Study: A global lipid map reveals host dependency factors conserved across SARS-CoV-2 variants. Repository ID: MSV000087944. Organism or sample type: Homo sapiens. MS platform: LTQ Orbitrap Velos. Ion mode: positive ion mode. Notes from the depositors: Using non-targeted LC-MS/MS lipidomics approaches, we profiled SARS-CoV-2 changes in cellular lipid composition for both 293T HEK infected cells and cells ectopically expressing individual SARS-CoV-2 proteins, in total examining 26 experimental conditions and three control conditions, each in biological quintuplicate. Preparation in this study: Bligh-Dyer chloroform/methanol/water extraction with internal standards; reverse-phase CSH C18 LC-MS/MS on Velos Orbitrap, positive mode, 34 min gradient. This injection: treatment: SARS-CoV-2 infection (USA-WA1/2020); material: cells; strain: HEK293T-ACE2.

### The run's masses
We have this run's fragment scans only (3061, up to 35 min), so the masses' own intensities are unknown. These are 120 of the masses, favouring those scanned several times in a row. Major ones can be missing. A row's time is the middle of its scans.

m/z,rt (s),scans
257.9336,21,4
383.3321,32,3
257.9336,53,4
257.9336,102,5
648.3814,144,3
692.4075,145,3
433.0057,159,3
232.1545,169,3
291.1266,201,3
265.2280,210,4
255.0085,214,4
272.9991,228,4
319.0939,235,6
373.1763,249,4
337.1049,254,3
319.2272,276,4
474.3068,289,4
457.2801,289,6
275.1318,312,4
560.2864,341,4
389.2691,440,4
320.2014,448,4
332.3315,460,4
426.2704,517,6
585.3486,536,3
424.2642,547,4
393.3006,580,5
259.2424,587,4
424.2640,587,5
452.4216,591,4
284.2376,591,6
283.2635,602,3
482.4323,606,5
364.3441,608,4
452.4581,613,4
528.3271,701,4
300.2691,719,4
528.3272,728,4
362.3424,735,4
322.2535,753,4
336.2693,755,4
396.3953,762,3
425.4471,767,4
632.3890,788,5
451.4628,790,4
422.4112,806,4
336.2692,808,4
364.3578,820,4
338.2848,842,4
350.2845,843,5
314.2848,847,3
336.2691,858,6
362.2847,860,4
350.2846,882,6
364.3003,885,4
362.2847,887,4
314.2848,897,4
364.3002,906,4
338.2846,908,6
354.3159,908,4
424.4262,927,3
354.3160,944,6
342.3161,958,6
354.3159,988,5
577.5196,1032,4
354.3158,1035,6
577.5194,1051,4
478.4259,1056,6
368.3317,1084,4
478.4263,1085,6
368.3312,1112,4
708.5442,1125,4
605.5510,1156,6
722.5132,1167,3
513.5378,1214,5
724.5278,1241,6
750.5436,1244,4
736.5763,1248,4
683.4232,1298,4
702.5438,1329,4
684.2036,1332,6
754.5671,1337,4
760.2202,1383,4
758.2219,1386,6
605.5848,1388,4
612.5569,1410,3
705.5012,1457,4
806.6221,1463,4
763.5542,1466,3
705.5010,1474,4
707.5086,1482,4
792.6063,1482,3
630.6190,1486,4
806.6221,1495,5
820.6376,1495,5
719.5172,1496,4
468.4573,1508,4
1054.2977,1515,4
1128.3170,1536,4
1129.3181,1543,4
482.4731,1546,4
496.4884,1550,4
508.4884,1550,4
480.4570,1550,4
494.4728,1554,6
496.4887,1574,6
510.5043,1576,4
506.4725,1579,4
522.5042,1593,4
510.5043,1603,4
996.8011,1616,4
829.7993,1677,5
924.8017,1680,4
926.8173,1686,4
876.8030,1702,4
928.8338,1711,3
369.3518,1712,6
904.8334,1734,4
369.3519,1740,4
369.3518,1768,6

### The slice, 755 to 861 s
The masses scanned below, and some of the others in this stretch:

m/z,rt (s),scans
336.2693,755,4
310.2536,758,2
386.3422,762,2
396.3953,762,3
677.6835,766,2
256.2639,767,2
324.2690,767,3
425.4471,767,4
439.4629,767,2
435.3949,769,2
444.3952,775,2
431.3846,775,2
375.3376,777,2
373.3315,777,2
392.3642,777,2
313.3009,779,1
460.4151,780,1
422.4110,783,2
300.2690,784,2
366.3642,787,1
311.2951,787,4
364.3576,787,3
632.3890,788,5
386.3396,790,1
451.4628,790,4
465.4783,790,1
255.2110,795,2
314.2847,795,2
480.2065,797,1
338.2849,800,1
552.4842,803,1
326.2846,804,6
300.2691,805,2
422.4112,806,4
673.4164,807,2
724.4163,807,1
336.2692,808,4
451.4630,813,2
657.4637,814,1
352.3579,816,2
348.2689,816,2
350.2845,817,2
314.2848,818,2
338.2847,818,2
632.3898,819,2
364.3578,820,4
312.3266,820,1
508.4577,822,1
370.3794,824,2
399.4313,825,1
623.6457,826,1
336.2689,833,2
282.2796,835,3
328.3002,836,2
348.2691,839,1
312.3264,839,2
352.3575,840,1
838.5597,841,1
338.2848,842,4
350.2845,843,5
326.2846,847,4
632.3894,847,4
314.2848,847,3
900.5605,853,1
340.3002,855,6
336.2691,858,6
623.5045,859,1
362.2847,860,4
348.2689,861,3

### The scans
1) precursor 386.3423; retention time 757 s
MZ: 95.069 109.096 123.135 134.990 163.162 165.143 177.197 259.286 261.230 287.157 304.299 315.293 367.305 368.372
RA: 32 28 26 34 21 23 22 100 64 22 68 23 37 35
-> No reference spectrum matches. Formula: undetermined.

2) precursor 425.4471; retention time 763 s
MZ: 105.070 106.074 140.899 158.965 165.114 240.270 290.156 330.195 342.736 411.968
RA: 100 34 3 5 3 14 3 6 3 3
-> Best ion formula, uncertain: C27H57N2O+. (p = 0.50).
Annotated peaks:
240.270 = C16H34N+
105.070 = C8H9+

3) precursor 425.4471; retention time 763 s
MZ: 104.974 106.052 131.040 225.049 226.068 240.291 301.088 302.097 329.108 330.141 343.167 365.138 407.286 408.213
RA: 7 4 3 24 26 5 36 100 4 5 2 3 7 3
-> Best ion formula, uncertain: C27H57N2O+. This scan alone may not settle the call. Some main peaks are unassigned, so the spectrum may be mixed.

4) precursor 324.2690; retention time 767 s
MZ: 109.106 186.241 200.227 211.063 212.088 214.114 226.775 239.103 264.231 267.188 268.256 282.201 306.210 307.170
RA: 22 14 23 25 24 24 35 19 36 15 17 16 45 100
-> Best ion formula, uncertain: C23H34N+. This scan alone may not settle the call. Some main peaks are unassigned, so the spectrum may be mixed.

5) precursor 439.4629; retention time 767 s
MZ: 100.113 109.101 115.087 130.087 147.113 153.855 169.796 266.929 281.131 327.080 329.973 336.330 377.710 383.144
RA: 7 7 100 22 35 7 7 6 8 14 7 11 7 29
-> Composition C28H59N2O+; not identified further. This scan alone may not settle the call.

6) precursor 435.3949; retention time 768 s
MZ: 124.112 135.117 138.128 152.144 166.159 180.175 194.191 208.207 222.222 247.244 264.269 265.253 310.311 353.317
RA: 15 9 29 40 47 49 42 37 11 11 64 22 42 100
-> Best ion formula, uncertain: C27H51N2O2+. (p = 0.70).
Annotated peaks:
353.317 = C21H41N2O2+
310.311 = C20H40NO+
265.253 = C18H33O+
264.269 = C18H34N+
222.222 = C15H28N+
208.207 = C14H26N+
194.191 = C13H24N+
180.175 = C12H22N+
166.159 = C11H20N+
152.144 = C10H18N+
138.128 = C9H16N+
135.117 = C10H15+
124.112 = C8H14N+

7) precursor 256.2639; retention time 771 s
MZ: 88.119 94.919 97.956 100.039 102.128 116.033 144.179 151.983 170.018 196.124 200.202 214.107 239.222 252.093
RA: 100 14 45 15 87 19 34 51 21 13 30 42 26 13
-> Best ion formula, uncertain: C16H34NO+. Some main peaks are unassigned, so the spectrum may be mixed.

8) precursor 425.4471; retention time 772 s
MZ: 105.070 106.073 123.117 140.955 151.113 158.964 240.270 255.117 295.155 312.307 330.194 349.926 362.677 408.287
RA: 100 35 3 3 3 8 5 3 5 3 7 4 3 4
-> Best ion formula, uncertain: C27H57N2O+. (p = 0.50).
Annotated peaks:
240.270 = C16H34N+
105.070 = C8H9+

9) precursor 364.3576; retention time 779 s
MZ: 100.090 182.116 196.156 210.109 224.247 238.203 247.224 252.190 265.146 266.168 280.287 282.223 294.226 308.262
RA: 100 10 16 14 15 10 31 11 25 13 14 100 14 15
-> Best ion formula, uncertain: C24H46NO+. This scan alone may not settle the call. Some main peaks are unassigned, so the spectrum may be mixed.

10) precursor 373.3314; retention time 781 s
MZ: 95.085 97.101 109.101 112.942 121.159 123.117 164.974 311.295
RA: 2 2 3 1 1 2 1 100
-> [M+H]+ of C22H44O4; a weak lead is 2-(2-hydroxyethoxy)ethyl octadecanoate, CCCCCCCCCCCCCCCCCC(=O)OCCOCCO or something close to it. (p = 0.60). Class: Fatty Acyls.
Annotated peaks:
311.295 = C20H39O2+

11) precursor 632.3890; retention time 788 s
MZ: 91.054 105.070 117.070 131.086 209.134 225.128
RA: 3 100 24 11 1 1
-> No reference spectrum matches. Formula candidates: C46H50NO+, score 0.28. Fragments with one fitting formula: 131.086 C10H11+, 117.070 C9H9+, 105.070 C8H9+.

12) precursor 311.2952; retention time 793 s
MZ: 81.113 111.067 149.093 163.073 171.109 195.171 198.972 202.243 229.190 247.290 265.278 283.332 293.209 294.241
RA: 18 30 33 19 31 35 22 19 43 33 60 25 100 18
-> Best ion formula, uncertain: C20H39O2+. Some main peaks are unassigned, so the spectrum may be mixed.

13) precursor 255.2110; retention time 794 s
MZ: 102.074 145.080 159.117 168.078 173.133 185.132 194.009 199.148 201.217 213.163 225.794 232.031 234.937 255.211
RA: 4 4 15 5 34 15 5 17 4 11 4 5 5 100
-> Best ion formula, uncertain: C19H27+. (p = 0.74).
Annotated peaks:
255.211 = C19H27+ (precursor)
213.163 = C16H21+
199.148 = C15H19+
185.132 = C14H17+
173.133 = C13H17+
159.117 = C12H15+

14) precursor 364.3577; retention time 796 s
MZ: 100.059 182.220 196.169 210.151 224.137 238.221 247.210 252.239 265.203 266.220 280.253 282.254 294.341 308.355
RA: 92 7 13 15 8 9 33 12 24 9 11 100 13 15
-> Best ion formula, uncertain: C24H46NO+. This scan alone may not settle the call. Some main peaks are unassigned, so the spectrum may be mixed.

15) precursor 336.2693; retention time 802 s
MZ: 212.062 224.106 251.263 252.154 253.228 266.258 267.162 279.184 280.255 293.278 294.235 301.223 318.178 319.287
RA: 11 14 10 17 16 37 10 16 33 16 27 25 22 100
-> Best ion formula, uncertain: C24H34N+. This scan alone may not settle the call. Some main peaks are unassigned, so the spectrum may be mixed.

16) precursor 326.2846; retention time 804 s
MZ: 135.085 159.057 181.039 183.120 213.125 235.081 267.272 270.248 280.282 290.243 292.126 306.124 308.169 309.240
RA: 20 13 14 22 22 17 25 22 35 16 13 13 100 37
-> Best ion formula, uncertain: C23H36N+. This scan alone may not settle the call. Some main peaks are unassigned, so the spectrum may be mixed.

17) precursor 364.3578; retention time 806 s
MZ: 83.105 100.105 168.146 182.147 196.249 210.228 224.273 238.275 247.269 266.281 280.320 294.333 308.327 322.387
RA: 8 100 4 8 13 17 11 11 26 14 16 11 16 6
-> Best ion formula, uncertain: C24H46NO+. This scan alone may not settle the call. Some main peaks are unassigned, so the spectrum may be mixed.

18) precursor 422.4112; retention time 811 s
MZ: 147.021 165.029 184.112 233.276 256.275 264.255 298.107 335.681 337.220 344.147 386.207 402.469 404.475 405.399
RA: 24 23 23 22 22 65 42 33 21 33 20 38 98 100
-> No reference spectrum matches. Formula: undetermined.

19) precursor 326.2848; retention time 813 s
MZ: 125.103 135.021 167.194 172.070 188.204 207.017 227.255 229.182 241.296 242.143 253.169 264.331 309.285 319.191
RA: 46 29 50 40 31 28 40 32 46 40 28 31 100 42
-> Best ion formula, uncertain: C23H36N+. This scan alone may not settle the call. Some main peaks are unassigned, so the spectrum may be mixed.

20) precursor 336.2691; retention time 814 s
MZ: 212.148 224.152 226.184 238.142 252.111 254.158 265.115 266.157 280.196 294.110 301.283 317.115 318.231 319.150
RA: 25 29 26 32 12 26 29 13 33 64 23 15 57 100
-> Best ion formula, uncertain: C24H34N+. Some main peaks are unassigned, so the spectrum may be mixed.

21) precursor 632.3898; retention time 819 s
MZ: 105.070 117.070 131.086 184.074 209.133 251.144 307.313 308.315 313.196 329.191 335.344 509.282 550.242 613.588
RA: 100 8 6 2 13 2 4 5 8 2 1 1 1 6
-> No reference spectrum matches. Formula: undetermined. Fragments with one fitting formula: 131.086 C10H11+, 117.070 C9H9+, 105.070 C8H9+.

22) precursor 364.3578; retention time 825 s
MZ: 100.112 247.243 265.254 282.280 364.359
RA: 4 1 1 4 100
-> Ion C24H46NO+, likely [M+H]+ of C24H45NO; structure open. (p = 0.89).
Annotated peaks:
364.359 = C24H46NO+ (precursor)
282.280 = C18H36NO+
265.254 = C18H33O+
247.243 = C18H31+
100.112 = C6H14N+

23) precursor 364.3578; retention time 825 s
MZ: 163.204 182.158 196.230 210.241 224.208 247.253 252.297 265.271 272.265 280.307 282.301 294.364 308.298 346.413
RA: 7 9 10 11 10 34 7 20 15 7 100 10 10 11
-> Composition C24H46NO+; not identified further. This scan alone may not settle the call. Some main peaks are unassigned, so the spectrum may be mixed.

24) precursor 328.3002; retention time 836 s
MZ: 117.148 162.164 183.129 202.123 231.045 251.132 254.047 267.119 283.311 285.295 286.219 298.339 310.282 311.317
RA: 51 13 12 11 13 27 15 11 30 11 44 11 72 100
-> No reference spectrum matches. Formula: undetermined. Neutral losses: HNCO to 285.295.

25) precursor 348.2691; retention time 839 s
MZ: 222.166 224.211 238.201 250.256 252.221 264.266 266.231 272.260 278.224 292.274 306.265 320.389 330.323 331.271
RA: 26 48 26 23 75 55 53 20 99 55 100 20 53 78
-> Composition C25H34N+; not identified further. This scan alone may not settle the call. Some main peaks are unassigned, so the spectrum may be mixed.

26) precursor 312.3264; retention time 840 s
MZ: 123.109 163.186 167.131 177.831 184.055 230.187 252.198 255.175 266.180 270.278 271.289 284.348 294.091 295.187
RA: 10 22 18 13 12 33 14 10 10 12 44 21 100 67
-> Best ion formula, uncertain: C20H42NO+. This scan alone may not settle the call. Some main peaks are unassigned, so the spectrum may be mixed.

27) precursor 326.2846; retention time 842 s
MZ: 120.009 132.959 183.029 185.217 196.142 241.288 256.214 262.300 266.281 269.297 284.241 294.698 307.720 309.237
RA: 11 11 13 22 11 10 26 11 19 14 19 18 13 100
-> Best ion formula, uncertain: C23H36N+. This scan alone may not settle the call. Some main peaks are unassigned, so the spectrum may be mixed.

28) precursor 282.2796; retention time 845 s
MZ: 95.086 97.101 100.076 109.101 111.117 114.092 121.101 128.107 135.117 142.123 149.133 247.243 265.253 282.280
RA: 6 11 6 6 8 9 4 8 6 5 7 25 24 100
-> Tentatively the lipid FA 18:1 amide (C18H35NO, [M+H]+). (p = 0.61).
Annotated peaks:
282.280 = C18H36NO+ (precursor)
265.253 = C18H33O+
247.243 = C18H31+
149.133 = C11H17+
142.123 = C8H16NO+
135.117 = C10H15+
128.107 = C7H14NO+
121.101 = C9H13+
114.092 = C6H12NO+
111.117 = C8H15+
109.101 = C8H13+
100.076 = C5H10NO+
97.101 = C7H13+
95.086 = C7H11+

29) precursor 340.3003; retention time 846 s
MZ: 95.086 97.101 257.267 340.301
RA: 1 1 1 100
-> Best ion formula, uncertain: C24H38N+. This scan alone may not settle the call. (p = 0.74).
Annotated peaks:
340.301 = C24H38N+ (precursor)
97.101 = C7H13+
95.086 = C7H11+

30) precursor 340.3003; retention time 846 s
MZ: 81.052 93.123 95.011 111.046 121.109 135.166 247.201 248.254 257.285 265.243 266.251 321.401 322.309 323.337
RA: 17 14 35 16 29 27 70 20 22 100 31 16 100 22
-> Best ion formula, uncertain: C24H38N+. This scan alone may not settle the call. Some main peaks are unassigned, so the spectrum may be mixed.

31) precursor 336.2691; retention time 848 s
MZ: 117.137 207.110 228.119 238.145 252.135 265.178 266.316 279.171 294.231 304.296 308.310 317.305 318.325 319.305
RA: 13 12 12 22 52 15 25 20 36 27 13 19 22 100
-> Composition C24H34N+; not identified further. This scan alone may not settle the call. Some main peaks are unassigned, so the spectrum may be mixed.

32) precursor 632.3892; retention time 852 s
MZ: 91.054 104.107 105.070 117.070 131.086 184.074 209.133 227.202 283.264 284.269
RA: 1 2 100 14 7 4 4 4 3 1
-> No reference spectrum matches. Formula: undetermined. Fragments with one fitting formula: 131.086 C10H11+, 117.070 C9H9+, 105.070 C8H9+.

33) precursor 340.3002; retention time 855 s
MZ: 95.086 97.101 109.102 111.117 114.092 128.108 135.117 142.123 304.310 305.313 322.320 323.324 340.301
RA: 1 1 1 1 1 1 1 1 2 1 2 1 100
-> Best ion formula, uncertain: C24H38N+. This scan alone may not settle the call.

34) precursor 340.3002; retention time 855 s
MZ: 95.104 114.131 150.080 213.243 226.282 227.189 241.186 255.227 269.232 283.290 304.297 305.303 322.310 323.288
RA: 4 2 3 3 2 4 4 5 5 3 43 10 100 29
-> Best ion formula, uncertain: C24H38N+. This scan alone may not settle the call. Some main peaks are unassigned, so the spectrum may be mixed.

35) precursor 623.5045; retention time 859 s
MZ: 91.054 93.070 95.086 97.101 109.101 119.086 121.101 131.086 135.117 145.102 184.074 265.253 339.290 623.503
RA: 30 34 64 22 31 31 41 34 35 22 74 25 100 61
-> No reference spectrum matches. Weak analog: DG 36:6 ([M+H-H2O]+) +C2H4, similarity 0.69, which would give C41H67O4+. Formula candidates: C41H67O4+, score 0.86. Under C41H67O4+: assigned ions: 339.290 C21H39O3+, 265.253 C18H33O+, 145.102 C11H13+, 135.117 C10H15+, 131.086 C10H11+, 121.101 C9H13+, 119.086 C9H11+, 109.101 C8H13+, 97.101 C7H13+, 95.086 C7H11+, 93.070 C7H9+, 91.054 C7H7+.

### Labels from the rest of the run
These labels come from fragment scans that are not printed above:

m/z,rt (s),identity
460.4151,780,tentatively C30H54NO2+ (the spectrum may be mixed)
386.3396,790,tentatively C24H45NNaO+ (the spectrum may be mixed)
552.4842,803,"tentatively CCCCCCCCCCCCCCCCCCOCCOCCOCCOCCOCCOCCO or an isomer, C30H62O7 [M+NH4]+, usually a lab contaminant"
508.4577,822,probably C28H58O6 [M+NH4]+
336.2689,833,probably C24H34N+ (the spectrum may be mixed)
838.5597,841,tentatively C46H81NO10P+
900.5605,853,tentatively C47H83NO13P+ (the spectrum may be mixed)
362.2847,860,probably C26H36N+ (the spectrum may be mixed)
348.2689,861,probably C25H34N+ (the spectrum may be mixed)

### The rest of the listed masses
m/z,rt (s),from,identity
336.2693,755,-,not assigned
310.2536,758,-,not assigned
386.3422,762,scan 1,not assigned
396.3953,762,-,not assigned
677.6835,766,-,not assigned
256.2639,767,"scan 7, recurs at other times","tentatively C16H34NO+ (the spectrum may be mixed) (perhaps background, or a peak's tail)"
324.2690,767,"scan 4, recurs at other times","tentatively C23H34N+ (the spectrum may be mixed) (perhaps background, or a peak's tail)"
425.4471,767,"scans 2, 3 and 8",tentatively C27H57N2O+
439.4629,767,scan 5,probably C28H59N2O+
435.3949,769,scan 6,tentatively C27H51N2O2+
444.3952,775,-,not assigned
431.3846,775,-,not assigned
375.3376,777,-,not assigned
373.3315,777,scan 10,"tentatively 2-(2-hydroxyethoxy)ethyl octadecanoate or an isomer, C22H44O4 [M+H]+, usually a lab contaminant"
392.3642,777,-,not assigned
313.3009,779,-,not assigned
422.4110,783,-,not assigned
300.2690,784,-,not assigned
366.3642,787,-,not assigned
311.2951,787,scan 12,tentatively C20H39O2+ (the spectrum may be mixed)
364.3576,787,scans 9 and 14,tentatively C24H46NO+ (the spectrum may be mixed)
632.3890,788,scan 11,not assigned
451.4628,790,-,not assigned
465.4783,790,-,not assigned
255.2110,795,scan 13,tentatively C19H27+
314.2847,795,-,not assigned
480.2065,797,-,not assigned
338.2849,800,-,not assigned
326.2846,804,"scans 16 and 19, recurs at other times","tentatively C23H36N+ (the spectrum may be mixed) (perhaps background, or a peak's tail)"
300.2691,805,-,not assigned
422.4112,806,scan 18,not assigned
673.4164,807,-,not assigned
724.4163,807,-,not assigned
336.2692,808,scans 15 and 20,tentatively C24H34N+ (the spectrum may be mixed)
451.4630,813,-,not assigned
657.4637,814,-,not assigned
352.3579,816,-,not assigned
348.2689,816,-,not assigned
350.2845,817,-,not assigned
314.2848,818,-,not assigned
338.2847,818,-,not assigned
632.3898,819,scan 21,not assigned
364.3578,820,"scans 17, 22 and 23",probably C24H45NO [M+H]+
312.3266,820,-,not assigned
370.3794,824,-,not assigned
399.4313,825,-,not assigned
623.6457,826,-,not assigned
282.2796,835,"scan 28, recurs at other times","tentatively FA 18:1 amide, C18H35NO [M+H]+, usually a lab contaminant (perhaps background, or a peak's tail)"
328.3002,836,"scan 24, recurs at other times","not assigned (perhaps background, or a peak's tail)"
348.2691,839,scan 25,probably C25H34N+ (the spectrum may be mixed)
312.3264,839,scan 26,tentatively C20H42NO+ (the spectrum may be mixed)
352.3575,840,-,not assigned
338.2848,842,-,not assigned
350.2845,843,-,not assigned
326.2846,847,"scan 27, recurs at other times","tentatively C23H36N+ (the spectrum may be mixed) (perhaps background, or a peak's tail)"
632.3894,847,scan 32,not assigned
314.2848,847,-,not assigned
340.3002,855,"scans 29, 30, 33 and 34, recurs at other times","tentatively C24H38N+ (perhaps background, or a peak's tail)"
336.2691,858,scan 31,probably C24H34N+ (the spectrum may be mixed)
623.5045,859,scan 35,not assigned